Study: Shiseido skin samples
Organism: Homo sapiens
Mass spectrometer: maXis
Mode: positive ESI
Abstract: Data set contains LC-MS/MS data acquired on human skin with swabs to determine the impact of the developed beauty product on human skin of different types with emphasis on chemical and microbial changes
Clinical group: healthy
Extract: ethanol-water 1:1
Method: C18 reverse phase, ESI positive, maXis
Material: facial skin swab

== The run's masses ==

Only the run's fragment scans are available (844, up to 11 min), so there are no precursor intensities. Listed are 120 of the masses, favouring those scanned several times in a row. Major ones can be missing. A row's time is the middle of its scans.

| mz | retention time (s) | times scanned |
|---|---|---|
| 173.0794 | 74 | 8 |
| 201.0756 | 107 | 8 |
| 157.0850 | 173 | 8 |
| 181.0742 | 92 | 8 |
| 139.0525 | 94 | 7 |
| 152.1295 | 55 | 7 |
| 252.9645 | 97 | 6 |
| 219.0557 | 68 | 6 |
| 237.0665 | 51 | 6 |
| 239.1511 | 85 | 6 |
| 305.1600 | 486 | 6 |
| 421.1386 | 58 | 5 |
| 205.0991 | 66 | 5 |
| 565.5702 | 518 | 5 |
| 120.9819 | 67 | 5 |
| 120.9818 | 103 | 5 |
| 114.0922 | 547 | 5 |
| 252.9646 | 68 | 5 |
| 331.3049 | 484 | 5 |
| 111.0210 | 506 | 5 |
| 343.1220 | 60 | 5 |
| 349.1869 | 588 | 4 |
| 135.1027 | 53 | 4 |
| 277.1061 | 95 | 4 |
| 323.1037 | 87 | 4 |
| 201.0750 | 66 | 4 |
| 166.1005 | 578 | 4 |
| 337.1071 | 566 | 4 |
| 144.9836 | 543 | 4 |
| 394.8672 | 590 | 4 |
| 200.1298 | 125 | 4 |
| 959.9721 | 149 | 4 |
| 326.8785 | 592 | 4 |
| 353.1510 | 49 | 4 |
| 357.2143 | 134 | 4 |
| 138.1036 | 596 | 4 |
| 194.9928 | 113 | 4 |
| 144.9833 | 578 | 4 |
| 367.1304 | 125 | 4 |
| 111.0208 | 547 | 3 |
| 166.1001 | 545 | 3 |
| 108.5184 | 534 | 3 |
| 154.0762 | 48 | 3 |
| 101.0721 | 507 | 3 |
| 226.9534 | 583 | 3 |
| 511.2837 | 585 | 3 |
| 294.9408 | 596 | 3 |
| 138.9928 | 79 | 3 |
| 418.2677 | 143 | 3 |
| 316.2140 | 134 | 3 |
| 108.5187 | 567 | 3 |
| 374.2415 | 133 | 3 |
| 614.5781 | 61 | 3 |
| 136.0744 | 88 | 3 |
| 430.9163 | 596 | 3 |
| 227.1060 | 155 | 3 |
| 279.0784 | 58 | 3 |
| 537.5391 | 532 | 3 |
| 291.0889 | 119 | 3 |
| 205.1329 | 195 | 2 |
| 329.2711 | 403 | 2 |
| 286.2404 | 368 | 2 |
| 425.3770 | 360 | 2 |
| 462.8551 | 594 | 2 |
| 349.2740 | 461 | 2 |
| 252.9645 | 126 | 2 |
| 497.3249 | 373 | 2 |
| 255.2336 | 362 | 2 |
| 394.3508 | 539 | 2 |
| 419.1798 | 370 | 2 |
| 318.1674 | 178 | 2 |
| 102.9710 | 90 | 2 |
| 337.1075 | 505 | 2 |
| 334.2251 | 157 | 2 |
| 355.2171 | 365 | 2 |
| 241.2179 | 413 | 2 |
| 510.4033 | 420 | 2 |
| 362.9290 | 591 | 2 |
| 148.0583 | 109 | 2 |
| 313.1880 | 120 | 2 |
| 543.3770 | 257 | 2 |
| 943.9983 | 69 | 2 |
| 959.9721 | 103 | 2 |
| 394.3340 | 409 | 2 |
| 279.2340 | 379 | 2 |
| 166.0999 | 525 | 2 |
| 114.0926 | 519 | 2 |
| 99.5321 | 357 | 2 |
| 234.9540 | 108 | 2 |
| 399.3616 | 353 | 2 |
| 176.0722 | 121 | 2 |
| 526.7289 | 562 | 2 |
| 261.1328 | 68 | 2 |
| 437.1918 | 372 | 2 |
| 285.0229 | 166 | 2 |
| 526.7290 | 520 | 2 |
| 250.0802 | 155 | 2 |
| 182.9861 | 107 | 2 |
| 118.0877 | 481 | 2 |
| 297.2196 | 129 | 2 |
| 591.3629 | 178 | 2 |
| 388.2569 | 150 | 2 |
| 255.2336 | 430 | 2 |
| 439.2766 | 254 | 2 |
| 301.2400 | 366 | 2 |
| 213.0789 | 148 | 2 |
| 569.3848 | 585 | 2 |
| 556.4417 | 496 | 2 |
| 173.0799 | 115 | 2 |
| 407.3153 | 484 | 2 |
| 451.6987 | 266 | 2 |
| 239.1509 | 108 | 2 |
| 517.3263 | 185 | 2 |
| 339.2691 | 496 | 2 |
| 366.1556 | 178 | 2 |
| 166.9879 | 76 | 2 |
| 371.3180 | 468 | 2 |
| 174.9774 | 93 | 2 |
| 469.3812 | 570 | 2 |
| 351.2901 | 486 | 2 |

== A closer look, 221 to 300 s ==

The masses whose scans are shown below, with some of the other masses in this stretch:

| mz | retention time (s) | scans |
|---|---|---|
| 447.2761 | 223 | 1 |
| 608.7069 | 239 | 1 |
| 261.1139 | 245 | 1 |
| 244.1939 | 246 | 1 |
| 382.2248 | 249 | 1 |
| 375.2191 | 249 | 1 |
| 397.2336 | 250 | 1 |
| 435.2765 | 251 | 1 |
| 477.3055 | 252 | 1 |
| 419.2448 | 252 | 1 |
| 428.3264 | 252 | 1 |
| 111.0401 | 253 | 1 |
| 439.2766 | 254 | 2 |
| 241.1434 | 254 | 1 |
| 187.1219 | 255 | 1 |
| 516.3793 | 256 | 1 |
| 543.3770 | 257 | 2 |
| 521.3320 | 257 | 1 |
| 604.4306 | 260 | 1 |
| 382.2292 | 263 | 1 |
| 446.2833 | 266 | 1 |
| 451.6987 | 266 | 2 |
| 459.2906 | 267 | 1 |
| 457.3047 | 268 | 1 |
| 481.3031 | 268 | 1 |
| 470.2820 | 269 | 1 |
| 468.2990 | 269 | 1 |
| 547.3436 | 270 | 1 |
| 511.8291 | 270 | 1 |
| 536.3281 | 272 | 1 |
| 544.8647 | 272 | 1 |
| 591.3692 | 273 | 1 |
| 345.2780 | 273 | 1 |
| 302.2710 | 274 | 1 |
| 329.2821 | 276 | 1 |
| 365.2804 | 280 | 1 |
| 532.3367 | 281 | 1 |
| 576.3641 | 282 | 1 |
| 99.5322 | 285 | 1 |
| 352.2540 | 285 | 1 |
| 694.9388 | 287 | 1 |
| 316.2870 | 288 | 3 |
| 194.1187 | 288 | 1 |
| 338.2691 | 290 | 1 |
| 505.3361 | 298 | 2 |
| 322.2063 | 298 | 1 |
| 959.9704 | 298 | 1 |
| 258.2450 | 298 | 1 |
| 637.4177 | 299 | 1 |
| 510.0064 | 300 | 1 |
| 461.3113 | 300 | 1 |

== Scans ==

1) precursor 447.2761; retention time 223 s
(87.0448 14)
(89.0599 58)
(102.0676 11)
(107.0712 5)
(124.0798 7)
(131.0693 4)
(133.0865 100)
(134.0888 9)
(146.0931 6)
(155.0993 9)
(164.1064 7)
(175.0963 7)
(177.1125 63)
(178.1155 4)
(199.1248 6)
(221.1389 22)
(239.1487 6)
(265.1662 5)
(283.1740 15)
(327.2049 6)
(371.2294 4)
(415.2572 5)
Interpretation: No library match. No confident formula. Small ions: 89.0599 C4H9O2+, 87.0448 C4H7O2+. Often a marker: 89.0599 (polyethylene glycol unit); isomers are possible.

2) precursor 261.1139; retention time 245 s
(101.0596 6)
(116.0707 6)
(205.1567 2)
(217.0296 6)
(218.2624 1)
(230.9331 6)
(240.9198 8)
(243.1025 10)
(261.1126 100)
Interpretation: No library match. No confident formula. Losses from the precursor: H2O to 243.1025. Small ions: 116.0707 C5H10NO2+.

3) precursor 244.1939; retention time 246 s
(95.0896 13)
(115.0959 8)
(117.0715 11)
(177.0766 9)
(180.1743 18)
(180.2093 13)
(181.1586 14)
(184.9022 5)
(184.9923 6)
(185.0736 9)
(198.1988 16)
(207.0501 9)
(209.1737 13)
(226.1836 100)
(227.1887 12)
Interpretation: The ion is C13H26NO3+. This scan alone may not settle the call.

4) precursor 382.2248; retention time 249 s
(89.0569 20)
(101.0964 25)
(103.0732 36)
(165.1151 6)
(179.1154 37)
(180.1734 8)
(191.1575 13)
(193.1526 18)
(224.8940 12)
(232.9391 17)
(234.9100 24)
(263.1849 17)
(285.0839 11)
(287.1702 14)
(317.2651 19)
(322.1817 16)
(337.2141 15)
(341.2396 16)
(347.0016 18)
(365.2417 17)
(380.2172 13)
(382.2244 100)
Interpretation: Tentative composition C20H32NO6+. This scan alone may not settle the call. Much of the strong signal is not assigned to this ion.

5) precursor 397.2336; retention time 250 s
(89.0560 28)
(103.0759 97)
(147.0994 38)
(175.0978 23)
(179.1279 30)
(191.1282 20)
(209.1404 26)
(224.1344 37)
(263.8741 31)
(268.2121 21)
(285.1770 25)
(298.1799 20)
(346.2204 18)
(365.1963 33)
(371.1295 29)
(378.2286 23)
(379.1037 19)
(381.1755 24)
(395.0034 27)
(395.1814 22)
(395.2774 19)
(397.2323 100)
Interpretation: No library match. No confident formula.

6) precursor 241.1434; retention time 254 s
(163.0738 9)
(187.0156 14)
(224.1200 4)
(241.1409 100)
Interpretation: The ion is C11H22NaO4+. Another ion of the same compound would help confirm this.

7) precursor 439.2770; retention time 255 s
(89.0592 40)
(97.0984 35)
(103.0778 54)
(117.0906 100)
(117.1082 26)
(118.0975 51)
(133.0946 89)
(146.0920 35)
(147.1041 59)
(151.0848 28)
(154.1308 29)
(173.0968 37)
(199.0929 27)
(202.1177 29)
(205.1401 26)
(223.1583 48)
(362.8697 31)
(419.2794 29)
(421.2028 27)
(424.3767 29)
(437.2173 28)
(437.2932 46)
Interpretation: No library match. No confident formula. Small ions: 118.0975 C4H12N3O+, 89.0592 C4H9O2+. Often a marker: 89.0592 (polyethylene glycol unit); isomers are possible.

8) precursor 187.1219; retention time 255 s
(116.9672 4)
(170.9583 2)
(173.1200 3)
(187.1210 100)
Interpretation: The ion is C10H16N2Na+. Another ion of the same compound would help confirm this.

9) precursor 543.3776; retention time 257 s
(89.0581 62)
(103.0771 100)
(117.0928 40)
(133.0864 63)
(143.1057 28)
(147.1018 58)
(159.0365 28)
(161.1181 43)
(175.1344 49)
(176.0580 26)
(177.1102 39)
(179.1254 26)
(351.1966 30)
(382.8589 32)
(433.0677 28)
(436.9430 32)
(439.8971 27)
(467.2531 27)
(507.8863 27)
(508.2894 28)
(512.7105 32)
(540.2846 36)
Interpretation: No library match. No confident formula. Small ions: 117.0928 C6H13O2+, 103.0771 C5H11O2+, 89.0581 C4H9O2+. Often a marker: 89.0581 (polyethylene glycol unit); isomers are possible.

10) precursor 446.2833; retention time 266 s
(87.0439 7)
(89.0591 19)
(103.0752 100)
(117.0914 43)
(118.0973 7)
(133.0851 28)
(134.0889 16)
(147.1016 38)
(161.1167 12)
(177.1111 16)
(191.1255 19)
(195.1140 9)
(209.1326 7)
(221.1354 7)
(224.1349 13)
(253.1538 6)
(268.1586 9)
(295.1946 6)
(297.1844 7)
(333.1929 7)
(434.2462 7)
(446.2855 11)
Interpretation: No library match. No confident formula. Small ions: 89.0591 C4H9O2+, 87.0439 C4H7O2+. Often a marker: 89.0591 (polyethylene glycol unit); isomers are possible.

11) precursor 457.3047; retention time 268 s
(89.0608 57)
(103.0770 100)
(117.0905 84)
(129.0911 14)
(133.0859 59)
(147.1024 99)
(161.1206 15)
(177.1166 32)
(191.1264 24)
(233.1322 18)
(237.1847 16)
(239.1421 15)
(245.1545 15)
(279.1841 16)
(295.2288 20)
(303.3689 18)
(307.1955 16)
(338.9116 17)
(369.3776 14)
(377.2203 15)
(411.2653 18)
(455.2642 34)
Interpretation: Tentative composition C21H45O10+. This scan alone may not settle the call. Estimated probability 0.70.
Fragment ions: 377.2203 = C18H33O8+; 295.2288 = C18H31O3+; 245.1545 = C16H21O2+; 239.1421 = C17H19O+; 237.1847 = C15H25O2+; 233.1322 = C18H17+; 191.1264 = C9H19O4+; 147.1024 = C7H15O3+; 133.0859 = C6H13O3+; 129.0911 = C7H13O2+; 117.0905 = C6H13O2+; 103.0770 = C5H11O2+; 89.0608 = C4H9O2+
Candidates for C21H44O10 [M+H]+, with the chance of each: CCOCCOCCOCCOCCOCCOCCOCCOCCOCCOC: 0.24; other: 0.76

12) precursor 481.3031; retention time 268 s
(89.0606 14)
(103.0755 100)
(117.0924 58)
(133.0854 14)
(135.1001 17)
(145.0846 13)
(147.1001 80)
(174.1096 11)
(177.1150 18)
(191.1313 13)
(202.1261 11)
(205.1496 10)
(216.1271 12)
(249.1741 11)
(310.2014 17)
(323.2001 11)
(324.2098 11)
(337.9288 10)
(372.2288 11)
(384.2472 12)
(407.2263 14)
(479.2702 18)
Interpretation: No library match. No confident formula. Small ions: 135.1001 C6H15O3+, 89.0606 C4H9O2+.

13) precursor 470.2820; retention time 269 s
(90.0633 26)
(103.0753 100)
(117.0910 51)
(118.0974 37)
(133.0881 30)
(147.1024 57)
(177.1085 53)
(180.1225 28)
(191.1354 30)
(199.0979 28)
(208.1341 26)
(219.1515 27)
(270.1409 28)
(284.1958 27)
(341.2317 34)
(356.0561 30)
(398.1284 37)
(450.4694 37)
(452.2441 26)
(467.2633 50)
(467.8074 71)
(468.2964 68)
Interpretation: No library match. No confident formula. Small ions: 118.0974 C4H12N3O+.

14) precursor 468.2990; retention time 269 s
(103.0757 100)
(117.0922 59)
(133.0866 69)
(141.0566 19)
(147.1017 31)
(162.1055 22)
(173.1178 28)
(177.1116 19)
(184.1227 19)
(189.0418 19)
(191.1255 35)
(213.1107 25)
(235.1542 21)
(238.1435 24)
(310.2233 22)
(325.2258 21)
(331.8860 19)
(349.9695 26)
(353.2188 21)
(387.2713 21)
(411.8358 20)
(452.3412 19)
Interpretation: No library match. Candidate ion formulas, none certain: C25H42NO7+ 0.14.

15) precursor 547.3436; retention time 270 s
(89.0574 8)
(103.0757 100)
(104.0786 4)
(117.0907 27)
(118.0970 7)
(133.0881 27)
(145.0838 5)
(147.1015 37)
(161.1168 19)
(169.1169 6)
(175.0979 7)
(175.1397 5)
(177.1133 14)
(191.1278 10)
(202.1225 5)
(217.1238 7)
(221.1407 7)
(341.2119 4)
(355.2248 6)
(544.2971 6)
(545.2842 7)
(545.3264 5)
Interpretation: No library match. Candidate ion formulas, none certain: C24H47N6O8+ 0.10. Small ions: 118.0970 C4H12N3O+.

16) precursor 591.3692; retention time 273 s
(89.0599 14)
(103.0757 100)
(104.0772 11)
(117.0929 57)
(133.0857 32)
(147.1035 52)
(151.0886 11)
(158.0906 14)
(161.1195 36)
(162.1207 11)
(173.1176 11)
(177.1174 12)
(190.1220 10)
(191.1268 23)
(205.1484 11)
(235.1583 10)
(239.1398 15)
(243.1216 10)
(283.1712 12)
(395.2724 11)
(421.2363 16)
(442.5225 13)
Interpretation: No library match. No confident formula. Small ions: 117.0929 C6H13O2+, 89.0599 C4H9O2+.

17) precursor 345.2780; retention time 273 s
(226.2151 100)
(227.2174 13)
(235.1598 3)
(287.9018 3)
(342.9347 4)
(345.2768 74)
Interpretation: Tentative composition C18H37N2O4+. This scan alone may not settle the call. Estimated probability 0.73.
Fragment ions: 345.2768 = C18H37N2O4+ precursor; 226.2151 = C14H28NO+
Candidates for C18H36N2O4 [M+H]+, with the chance of each: CCCCCCCCCCCC(=O)NCCN(CCO)CC(=O)O: 0.30; N-[2-[2-(2-amino-2-oxoethoxy)ethoxy]ethyl]dodecanamide, CCCCCCCCCCCC(=O)NCCOCCOCC(N)=O: 0.03; other: 0.67

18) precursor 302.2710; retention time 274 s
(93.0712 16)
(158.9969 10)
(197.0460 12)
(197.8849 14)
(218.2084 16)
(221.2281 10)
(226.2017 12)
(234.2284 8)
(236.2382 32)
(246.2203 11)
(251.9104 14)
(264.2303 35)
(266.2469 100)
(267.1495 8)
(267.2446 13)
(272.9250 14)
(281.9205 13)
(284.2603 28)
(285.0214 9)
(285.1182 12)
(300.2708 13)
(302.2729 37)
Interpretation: Tentative composition C17H36NO3+. This scan alone may not settle the call.

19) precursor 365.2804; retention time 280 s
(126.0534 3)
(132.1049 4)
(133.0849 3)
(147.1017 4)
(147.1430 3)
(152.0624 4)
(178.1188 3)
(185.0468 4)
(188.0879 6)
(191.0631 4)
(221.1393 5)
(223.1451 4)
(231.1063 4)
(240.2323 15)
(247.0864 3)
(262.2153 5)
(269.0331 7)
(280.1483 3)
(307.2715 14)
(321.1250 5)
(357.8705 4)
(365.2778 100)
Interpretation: Tentative composition C19H38N2NaO3+. This scan alone may not settle the call.

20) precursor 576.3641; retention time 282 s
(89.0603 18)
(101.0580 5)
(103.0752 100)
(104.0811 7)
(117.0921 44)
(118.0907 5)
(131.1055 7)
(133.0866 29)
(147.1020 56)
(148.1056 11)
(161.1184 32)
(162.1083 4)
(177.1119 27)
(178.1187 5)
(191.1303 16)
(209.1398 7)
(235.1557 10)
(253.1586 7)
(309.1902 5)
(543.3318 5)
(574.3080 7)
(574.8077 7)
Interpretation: Ion C25H54NO13+, likely [M+NH4]+ of C25H50O13; structure open. Estimated probability 0.86.
Fragment ions: 309.1902 = C14H29O7+; 253.1586 = C18H21O+; 235.1557 = C11H23O5+; 209.1398 = C9H21O5+; 177.1119 = C8H17O4+; 161.1184 = C8H17O3+; 147.1020 = C7H15O3+; 133.0866 = C6H13O3+; 131.1055 = C7H15O2+; 117.0921 = C6H13O2+; 103.0752 = C5H11O2+; 101.0580 = C5H9O2+; 89.0603 = C4H9O2+
Candidates, with the chance of each: COCCOCCOCCOCCOCCOCCOCCOCCOCCOCCOCCOC(C)=O as [M+NH4]+: 0.24; COCCOCCOCCOCCOCCOCCOCCOCCOCCOCCOCCC(=O)OC as [M+NH4]+: 0.13; COCCOCCOCCOCCOCCOCCOCCOCCOCCOCCOCCOCCON as [M+H]+: 0.11; COCCOCCOCCOCCOCCOCCOCCOCCOCCOCCOCCOCC=O as [M+NH4]+: 0.10; other: 0.42

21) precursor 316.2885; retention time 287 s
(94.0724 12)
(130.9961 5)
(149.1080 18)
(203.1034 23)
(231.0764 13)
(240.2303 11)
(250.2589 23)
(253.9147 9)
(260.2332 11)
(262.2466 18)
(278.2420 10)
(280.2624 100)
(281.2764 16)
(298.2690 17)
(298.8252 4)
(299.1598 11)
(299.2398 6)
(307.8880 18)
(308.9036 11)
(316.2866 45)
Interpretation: The ion is C18H38NO3+. This scan alone may not settle the call.

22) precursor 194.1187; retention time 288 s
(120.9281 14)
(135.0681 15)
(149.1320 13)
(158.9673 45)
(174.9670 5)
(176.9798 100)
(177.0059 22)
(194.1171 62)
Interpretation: Reads as inorganic or metal-containing ion. Estimated probability 0.80.

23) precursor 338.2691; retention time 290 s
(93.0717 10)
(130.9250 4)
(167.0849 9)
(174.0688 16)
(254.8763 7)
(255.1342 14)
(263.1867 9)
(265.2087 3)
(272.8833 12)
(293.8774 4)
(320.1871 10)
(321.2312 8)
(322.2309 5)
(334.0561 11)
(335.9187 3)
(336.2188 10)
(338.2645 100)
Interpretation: Tentative composition C18H37NNaO3+. Another ion of the same compound would help confirm this.

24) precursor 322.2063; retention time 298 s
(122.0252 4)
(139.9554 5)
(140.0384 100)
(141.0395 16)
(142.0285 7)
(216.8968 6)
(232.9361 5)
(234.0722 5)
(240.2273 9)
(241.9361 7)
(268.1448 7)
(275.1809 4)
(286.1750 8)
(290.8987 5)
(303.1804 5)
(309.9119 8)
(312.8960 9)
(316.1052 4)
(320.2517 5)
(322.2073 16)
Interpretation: Ion C15H32NO4S+, likely [M+H]+ of C15H31NO4S; structure open. Estimated probability 0.87. Likely class: Fatty Acyls. This scan alone may not settle the call.
Fragment ions: 322.2073 = C15H32NO4S+ precursor; 140.0384 = C3H10NO3S+
Candidates for C15H31NO4S [M+H]+, with the chance of each: 2-[dodecanoyl(methyl)amino]ethanesulfonic acid, CCCCCCCCCCCC(=O)N(C)CCS(=O)(=O)O: 0.41; other: 0.59

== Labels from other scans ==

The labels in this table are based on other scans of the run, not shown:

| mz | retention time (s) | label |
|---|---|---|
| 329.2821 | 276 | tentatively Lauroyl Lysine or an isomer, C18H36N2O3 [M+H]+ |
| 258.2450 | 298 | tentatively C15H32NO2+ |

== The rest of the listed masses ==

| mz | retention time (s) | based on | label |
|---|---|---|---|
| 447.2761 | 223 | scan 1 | not assigned |
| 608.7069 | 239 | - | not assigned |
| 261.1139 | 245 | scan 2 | not assigned |
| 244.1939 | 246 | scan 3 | probably C13H26NO3+ |
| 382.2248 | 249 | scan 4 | tentatively C20H32NO6+ (the spectrum may be mixed) |
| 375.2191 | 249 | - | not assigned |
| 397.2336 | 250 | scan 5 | not assigned |
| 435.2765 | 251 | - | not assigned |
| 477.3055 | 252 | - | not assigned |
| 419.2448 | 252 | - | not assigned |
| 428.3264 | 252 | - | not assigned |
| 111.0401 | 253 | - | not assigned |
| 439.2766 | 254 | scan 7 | not assigned |
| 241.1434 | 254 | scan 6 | probably C11H22NaO4+ |
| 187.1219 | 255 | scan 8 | probably C10H16N2Na+ |
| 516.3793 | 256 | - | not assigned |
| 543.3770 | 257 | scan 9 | not assigned |
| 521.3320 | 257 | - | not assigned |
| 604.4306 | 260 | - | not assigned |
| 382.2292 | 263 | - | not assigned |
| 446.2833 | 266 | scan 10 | not assigned |
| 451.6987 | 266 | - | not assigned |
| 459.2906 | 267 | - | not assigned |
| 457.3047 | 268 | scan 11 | tentatively C21H45O10+ |
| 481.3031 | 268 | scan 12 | not assigned |
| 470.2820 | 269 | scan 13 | not assigned |
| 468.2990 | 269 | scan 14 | not assigned |
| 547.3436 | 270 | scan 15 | not assigned |
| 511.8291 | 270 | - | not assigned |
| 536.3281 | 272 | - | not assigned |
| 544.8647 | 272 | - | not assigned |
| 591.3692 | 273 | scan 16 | not assigned |
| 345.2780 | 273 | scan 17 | tentatively C18H37N2O4+ |
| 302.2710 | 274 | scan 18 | tentatively C17H36NO3+ |
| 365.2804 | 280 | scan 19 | tentatively C19H38N2NaO3+ |
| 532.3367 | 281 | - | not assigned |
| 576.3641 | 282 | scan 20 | probably C25H50O13 [M+NH4]+ |
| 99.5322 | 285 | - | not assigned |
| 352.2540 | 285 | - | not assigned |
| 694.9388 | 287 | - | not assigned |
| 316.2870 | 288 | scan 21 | probably C18H38NO3+ |
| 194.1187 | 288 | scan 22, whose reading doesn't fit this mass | not assigned |
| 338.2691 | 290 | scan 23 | tentatively C18H37NNaO3+ |
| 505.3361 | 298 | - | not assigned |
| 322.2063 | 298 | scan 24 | probably C15H31NO4S [M+H]+ |
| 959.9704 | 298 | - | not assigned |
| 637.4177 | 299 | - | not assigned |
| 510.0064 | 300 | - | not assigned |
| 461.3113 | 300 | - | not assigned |